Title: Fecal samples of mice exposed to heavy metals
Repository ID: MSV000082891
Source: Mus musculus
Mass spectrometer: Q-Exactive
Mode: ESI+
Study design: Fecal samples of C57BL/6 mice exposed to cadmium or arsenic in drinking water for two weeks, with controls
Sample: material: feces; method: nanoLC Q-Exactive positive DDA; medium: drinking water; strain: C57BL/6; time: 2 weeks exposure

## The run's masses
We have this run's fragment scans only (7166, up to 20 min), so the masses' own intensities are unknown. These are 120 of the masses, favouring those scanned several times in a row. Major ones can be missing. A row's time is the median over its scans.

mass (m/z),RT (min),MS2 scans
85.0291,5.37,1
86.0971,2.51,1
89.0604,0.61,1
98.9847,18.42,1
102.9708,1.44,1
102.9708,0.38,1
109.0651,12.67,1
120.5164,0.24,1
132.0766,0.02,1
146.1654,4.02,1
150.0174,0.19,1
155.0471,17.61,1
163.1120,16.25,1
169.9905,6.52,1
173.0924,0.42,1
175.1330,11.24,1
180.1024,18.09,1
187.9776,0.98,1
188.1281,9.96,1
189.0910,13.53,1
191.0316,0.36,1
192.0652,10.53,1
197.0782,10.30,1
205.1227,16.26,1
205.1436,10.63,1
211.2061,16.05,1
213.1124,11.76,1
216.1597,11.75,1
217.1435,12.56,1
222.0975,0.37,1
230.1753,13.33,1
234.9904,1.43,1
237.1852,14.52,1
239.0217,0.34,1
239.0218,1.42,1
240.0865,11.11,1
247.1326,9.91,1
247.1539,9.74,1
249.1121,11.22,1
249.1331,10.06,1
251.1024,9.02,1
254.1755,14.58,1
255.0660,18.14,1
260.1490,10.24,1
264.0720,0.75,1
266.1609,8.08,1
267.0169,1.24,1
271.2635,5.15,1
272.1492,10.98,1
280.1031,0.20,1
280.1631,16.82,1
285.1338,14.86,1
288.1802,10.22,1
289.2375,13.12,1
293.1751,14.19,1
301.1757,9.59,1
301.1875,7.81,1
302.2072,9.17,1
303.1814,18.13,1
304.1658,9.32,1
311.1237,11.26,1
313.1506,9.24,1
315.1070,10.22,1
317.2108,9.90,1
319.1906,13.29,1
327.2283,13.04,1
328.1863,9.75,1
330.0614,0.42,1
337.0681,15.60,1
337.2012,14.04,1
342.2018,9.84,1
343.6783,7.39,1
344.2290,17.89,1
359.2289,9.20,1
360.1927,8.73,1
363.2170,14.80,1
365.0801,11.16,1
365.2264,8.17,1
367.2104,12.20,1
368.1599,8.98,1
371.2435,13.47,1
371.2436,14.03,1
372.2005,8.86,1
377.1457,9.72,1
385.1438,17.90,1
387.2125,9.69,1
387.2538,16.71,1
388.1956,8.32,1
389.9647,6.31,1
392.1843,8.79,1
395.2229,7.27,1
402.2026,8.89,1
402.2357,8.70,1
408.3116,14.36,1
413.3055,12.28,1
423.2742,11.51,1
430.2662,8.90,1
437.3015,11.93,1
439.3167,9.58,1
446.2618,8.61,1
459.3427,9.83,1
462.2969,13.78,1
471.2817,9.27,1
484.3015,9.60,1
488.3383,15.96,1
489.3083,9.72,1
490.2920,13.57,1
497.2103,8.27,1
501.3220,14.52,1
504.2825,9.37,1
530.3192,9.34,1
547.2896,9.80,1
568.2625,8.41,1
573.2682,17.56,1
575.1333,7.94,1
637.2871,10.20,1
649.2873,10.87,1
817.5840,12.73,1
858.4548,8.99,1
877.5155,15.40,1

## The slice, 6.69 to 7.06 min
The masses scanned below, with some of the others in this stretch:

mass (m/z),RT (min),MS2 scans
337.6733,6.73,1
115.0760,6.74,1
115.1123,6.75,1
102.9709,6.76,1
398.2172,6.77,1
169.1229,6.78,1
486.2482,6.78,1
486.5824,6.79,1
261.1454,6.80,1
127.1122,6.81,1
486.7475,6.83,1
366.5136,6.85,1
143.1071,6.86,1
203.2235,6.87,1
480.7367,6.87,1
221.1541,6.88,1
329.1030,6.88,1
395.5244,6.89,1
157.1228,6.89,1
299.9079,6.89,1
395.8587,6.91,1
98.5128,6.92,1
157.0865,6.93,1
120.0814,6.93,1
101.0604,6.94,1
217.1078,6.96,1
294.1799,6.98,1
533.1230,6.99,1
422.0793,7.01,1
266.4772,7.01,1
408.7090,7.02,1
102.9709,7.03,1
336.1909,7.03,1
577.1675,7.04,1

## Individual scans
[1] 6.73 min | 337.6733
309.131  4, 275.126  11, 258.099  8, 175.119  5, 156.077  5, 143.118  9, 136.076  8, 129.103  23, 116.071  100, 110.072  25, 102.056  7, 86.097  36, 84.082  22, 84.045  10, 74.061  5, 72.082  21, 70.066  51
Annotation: By mass alone: 116.071 C5H10NO2+, 110.072 C5H8N3+, 102.056 C4H8NO2+, 86.097 C5H12N+, 84.082 C5H10N+, 84.045 C4H6NO+, 74.061 C3H8NO+, 72.082 C4H10N+, 70.066 C4H8N+.

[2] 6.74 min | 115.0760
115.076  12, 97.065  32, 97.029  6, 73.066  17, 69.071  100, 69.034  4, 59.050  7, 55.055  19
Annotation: C6H11O2+; most likely C6H10O2 as [M+H]+. No structure assigned. Class: Lactones.
Peak assignments: 115.076 = C6H11O2+ (precursor); 97.065 = C6H9O+; 73.066 = C4H9O+; 69.071 = C5H9+; 69.034 = C4H5O+; 59.050 = C3H7O+; 55.055 = C4H7+

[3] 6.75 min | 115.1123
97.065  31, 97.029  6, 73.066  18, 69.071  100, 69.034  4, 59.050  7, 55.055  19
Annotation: C7H15O+; most likely C7H14O as [M+H]+. No structure assigned. Class: Organooxygen compounds.
Peak assignments: 73.066 = C4H9O+; 69.071 = C5H9+; 59.050 = C3H7O+; 55.055 = C4H7+

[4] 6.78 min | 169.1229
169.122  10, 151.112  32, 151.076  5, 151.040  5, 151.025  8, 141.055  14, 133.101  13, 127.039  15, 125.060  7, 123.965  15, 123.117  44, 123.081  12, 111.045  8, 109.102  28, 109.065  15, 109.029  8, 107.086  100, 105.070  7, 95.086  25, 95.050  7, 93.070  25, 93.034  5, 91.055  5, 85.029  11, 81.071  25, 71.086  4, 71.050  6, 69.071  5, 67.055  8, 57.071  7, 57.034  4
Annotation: C10H17O2+; most likely C10H16O2 as [M+H]+. No structure assigned.
Peak assignments: 169.122 = C10H17O2+ (precursor); 151.112 = C10H15O+; 133.101 = C10H13+; 125.060 = C7H9O2+; 123.117 = C9H15+; 123.081 = C8H11O+; 111.045 = C6H7O2+; 109.102 = C8H13+; 109.065 = C7H9O+; 107.086 = C8H11+; 105.070 = C8H9+; 95.086 = C7H11+; 95.050 = C6H7O+; 93.070 = C7H9+; 91.055 = C7H7+; 85.029 = C4H5O2+; 81.071 = C6H9+; 71.086 = C5H11+; 71.050 = C4H7O+; 69.071 = C5H9+; 67.055 = C5H7+; 57.071 = C4H9+; 57.034 = C3H5O+

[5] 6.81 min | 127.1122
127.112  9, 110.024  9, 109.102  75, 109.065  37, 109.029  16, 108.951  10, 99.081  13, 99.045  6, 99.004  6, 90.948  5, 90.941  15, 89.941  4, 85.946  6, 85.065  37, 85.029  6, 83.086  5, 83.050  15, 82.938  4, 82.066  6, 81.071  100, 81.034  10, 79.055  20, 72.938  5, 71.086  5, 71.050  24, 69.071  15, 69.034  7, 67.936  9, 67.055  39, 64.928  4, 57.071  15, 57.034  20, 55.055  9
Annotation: Ion formula C8H15O+; adduct and structure open.
Peak assignments: 127.112 = C8H15O+ (precursor); 109.102 = C8H13+; 99.081 = C6H11O+; 85.065 = C5H9O+; 83.086 = C6H11+; 83.050 = C5H7O+; 81.071 = C6H9+; 79.055 = C6H7+; 71.086 = C5H11+; 71.050 = C4H7O+; 69.071 = C5H9+; 69.034 = C4H5O+; 67.055 = C5H7+; 57.071 = C4H9+; 57.034 = C3H5O+; 55.055 = C4H7+

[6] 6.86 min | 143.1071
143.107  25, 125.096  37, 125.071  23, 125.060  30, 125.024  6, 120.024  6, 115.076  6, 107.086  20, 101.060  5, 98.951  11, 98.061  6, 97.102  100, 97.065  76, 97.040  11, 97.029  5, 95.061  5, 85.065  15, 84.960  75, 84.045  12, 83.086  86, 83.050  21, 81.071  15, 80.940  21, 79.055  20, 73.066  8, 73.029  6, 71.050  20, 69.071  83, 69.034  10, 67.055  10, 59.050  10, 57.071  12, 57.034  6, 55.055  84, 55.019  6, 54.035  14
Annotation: C8H15O2+; most likely C8H14O2 as [M+H]+. No structure assigned.
Peak assignments: 143.107 = C8H15O2+ (precursor); 125.096 = C8H13O+; 115.076 = C6H11O2+; 107.086 = C8H11+; 101.060 = C5H9O2+; 97.102 = C7H13+; 97.065 = C6H9O+; 85.065 = C5H9O+; 83.086 = C6H11+; 83.050 = C5H7O+; 81.071 = C6H9+; 79.055 = C6H7+; 73.066 = C4H9O+; 73.029 = C3H5O2+; 71.050 = C4H7O+; 69.071 = C5H9+; 69.034 = C4H5O+; 67.055 = C5H7+; 59.050 = C3H7O+; 57.071 = C4H9+; 57.034 = C3H5O+; 55.055 = C4H7+; 55.019 = C3H3O+

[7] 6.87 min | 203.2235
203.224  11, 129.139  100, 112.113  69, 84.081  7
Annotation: C10H26N4, seen as [M+H]+. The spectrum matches Spermine, NCCCNCCCCNCCCN (MSI level 2). No standard was run, so an isomer is possible. Class: Organonitrogen compounds.
Peak assignments: 203.224 = C10H27N4+ (precursor); 129.139 = C7H17N2+ (piece *CCCCNCCCN); 84.081 = C5H10N+

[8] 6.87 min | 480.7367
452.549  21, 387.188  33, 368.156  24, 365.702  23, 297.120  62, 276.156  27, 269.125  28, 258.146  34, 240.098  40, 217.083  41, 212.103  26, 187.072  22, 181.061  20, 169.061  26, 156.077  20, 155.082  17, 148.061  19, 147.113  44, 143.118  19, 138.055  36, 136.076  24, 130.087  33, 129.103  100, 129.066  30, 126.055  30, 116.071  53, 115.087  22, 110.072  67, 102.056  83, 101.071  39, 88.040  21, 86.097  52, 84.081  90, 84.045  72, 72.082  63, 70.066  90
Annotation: By mass alone: 169.061 C7H9N2O3+, 156.077 C6H10N3O2+, 147.113 C6H15N2O2+, 129.066 C5H9N2O2+, 116.071 C5H10NO2+, 115.087 C5H11N2O+, 110.072 C5H8N3+, 102.056 C4H8NO2+, 101.071 C4H9N2O+, 88.040 C3H6NO2+, 86.097 C5H12N+, 84.081 C5H10N+, 84.045 C4H6NO+, 72.082 C4H10N+, 70.066 C4H8N+.

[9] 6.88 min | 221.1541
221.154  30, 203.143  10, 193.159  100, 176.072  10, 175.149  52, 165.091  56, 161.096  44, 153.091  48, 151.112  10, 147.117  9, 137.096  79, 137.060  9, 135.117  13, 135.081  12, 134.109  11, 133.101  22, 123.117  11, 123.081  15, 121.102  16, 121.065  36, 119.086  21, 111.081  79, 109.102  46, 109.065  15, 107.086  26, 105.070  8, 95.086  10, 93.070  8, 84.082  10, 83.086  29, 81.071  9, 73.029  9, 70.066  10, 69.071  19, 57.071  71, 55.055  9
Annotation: Ion formula C14H21O2+; adduct and structure open.
Peak assignments: 221.154 = C14H21O2+ (precursor); 203.143 = C14H19O+; 193.159 = C13H21O+; 175.149 = C13H19+; 165.091 = C10H13O2+; 161.096 = C11H13O+; 153.091 = C9H13O2+; 151.112 = C10H15O+; 147.117 = C11H15+; 137.096 = C9H13O+; 137.060 = C8H9O2+; 135.117 = C10H15+; 135.081 = C9H11O+; 134.109 = C10H14+•; 133.101 = C10H13+; 123.117 = C9H15+; 123.081 = C8H11O+; 121.102 = C9H13+; 121.065 = C8H9O+; 119.086 = C9H11+; 111.081 = C7H11O+; 109.102 = C8H13+; 109.065 = C7H9O+; 107.086 = C8H11+; 105.070 = C8H9+; 95.086 = C7H11+; 93.070 = C7H9+; 83.086 = C6H11+; 81.071 = C6H9+; 73.029 = C3H5O2+; 69.071 = C5H9+; 57.071 = C4H9+; 55.055 = C4H7+

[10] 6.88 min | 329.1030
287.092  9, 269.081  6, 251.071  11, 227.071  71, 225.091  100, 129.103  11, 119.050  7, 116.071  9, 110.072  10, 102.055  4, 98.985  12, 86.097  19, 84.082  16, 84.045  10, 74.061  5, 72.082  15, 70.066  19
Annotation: By mass alone: 116.071 C5H10NO2+, 110.072 C5H8N3+, 86.097 C5H12N+, 84.082 C5H10N+, 84.045 C4H6NO+, 74.061 C3H8NO+, 72.082 C4H10N+, 70.066 C4H8N+.

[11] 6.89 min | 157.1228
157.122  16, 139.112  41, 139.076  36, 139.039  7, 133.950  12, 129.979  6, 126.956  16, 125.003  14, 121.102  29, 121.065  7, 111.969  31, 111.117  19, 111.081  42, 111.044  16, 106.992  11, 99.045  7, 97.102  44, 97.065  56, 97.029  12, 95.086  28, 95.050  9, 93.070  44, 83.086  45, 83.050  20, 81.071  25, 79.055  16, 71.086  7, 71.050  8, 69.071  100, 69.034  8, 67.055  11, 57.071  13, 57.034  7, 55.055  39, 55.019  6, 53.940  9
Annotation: C9H17O2+; most likely C9H16O2 as [M+H]+. No structure assigned. Class: Lactones.
Peak assignments: 157.122 = C9H17O2+ (precursor); 139.112 = C9H15O+; 121.102 = C9H13+; 111.117 = C8H15+; 111.081 = C7H11O+; 99.045 = C5H7O2+; 97.102 = C7H13+; 97.065 = C6H9O+; 95.086 = C7H11+; 95.050 = C6H7O+; 93.070 = C7H9+; 83.086 = C6H11+; 83.050 = C5H7O+; 81.071 = C6H9+; 79.055 = C6H7+; 71.086 = C5H11+; 71.050 = C4H7O+; 69.071 = C5H9+; 69.034 = C4H5O+; 67.055 = C5H7+; 57.071 = C4H9+; 57.034 = C3H5O+; 55.055 = C4H7+; 55.019 = C3H3O+
Ranked candidates for C9H16O2 [M+H]+: Hept-trans-2-en-1-yl acetate, CCCCC=CCOC(C)=O 0.05; hex-2-en-1-yl propanoate, CCCC=CCOC(=O)CC 0.05; Delta-nonalactone, CCCCC1CCCC(=O)O1 0.04; Allyl hexanoate, C=CCOC(=O)CCCCC 0.03; none of these 0.83

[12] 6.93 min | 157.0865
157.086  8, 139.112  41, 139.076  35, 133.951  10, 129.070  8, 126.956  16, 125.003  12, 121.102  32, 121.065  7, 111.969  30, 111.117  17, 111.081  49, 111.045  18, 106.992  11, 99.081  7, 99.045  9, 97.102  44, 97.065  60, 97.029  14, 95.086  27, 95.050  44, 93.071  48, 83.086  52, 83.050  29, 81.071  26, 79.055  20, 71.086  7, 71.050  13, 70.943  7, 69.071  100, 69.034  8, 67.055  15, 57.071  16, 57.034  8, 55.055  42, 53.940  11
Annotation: Ion formula C8H13O3+; adduct and structure open.
Peak assignments: 157.086 = C8H13O3+ (precursor); 139.076 = C8H11O2+; 121.065 = C8H9O+; 111.081 = C7H11O+; 111.045 = C6H7O2+; 99.081 = C6H11O+; 99.045 = C5H7O2+; 97.065 = C6H9O+; 97.029 = C5H5O2+; 95.086 = C7H11+; 95.050 = C6H7O+; 93.071 = C7H9+; 83.086 = C6H11+; 83.050 = C5H7O+; 81.071 = C6H9+; 79.055 = C6H7+; 71.086 = C5H11+; 71.050 = C4H7O+; 69.071 = C5H9+; 69.034 = C4H5O+; 67.055 = C5H7+; 57.071 = C4H9+; 57.034 = C3H5O+; 55.055 = C4H7+

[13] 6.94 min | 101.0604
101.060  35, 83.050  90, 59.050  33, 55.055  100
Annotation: Ion formula C5H9O2+; adduct and structure open. Class: Lactones. May be an in-source fragment.
Peak assignments: 101.060 = C5H9O2+ (precursor); 83.050 = C5H7O+; 59.050 = C3H7O+; 55.055 = C4H7+

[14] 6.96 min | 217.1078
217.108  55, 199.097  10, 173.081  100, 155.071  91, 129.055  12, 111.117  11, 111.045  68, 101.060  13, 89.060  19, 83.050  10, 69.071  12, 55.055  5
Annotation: Ion formula C10H17O5+; adduct and structure open.
Peak assignments: 217.108 = C10H17O5+ (precursor); 199.097 = C10H15O4+; 173.081 = C8H13O4+; 155.071 = C8H11O3+; 129.055 = C6H9O3+; 111.117 = C8H15+; 111.045 = C6H7O2+; 101.060 = C5H9O2+; 89.060 = C4H9O2+; 83.050 = C5H7O+; 69.071 = C5H9+; 55.055 = C4H7+

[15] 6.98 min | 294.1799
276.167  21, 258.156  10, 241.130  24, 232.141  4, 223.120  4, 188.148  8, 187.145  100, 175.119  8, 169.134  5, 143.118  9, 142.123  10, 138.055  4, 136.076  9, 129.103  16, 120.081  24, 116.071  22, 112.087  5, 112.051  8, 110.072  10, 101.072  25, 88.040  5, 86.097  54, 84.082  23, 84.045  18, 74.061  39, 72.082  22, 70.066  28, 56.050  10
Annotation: By mass alone: 120.081 C8H10N+, 116.071 C5H10NO2+, 112.087 C5H10N3+, 112.051 C4H6N3O+, 110.072 C5H8N3+, 101.072 C4H9N2O+, 88.040 C3H6NO2+, 86.097 C5H12N+, 84.082 C5H10N+, 84.045 C4H6NO+, 74.061 C3H8NO+, 72.082 C4H10N+, 70.066 C4H8N+, 56.050 C3H6N+.

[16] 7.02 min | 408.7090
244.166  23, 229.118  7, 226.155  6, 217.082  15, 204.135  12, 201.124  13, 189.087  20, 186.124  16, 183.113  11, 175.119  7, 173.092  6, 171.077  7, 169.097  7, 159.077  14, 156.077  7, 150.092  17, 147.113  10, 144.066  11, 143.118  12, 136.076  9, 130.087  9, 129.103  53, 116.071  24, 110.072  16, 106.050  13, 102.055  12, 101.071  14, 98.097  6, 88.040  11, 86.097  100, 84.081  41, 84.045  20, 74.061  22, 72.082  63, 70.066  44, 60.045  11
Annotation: By mass alone: 173.092 C7H13N2O3+, 171.077 C7H11N2O3+, 159.077 C6H11N2O3+, 156.077 C6H10N3O2+, 147.113 C6H15N2O2+, 144.066 C6H10NO3+, 116.071 C5H10NO2+, 110.072 C5H8N3+, 106.050 C3H8NO3+, 102.055 C4H8NO2+, 101.071 C4H9N2O+, 98.097 C6H12N+, 88.040 C3H6NO2+, 86.097 C5H12N+, 84.081 C5H10N+, 84.045 C4H6NO+, 74.061 C3H8NO+, 72.082 C4H10N+, 70.066 C4H8N+, 60.045 C2H6NO+.

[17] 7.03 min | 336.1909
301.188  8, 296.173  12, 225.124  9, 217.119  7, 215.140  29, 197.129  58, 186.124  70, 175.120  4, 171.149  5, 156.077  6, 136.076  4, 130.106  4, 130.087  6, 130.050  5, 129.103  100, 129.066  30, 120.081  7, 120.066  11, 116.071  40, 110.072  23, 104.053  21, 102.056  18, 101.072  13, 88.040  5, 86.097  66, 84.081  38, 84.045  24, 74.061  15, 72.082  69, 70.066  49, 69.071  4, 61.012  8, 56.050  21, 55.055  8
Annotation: By mass alone: 156.077 C6H10N3O2+, 129.066 C5H9N2O2+, 120.081 C8H10N+, 120.066 C4H10NO3+, 116.071 C5H10NO2+, 110.072 C5H8N3+, 102.056 C4H8NO2+, 101.072 C4H9N2O+, 86.097 C5H12N+, 84.081 C5H10N+, 84.045 C4H6NO+, 74.061 C3H8NO+, 72.082 C4H10N+, 70.066 C4H8N+, 56.050 C3H6N+, 55.055 C4H7+.

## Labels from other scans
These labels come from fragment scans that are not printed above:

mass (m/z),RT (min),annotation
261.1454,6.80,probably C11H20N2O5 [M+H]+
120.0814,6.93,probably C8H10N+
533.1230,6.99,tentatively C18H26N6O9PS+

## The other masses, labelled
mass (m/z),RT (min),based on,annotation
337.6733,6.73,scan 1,unassigned
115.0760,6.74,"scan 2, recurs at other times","probably C6H10O2 [M+H]+ (perhaps background, or a peak's tail)"
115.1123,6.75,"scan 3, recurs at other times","probably C7H14O [M+H]+ (perhaps background, or a peak's tail)"
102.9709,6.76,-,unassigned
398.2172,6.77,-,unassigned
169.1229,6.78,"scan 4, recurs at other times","probably C10H16O2 [M+H]+ (perhaps background, or a peak's tail)"
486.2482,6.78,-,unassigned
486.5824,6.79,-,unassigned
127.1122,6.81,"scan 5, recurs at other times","C8H15O+ (perhaps background, or a peak's tail)"
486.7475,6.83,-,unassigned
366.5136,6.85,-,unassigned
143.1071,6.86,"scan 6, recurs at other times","probably C8H14O2 [M+H]+ (perhaps background, or a peak's tail)"
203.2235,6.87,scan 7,"putatively Spermine, C10H26N4 [M+H]+"
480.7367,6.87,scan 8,unassigned
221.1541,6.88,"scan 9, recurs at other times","C14H21O2+ (perhaps background, or a peak's tail)"
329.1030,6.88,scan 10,unassigned
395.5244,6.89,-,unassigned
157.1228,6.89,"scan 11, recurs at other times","probably C9H16O2 [M+H]+ (perhaps background, or a peak's tail)"
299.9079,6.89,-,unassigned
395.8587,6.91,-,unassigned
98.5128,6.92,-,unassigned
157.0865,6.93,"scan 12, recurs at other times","C8H13O3+ (perhaps background, or a peak's tail)"
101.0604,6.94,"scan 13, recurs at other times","C5H9O2+ (perhaps background, or a peak's tail)"
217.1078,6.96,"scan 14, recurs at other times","C10H17O5+ (perhaps background, or a peak's tail)"
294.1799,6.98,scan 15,unassigned
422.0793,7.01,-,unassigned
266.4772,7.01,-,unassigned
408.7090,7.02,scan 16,unassigned
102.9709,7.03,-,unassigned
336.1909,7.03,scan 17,unassigned
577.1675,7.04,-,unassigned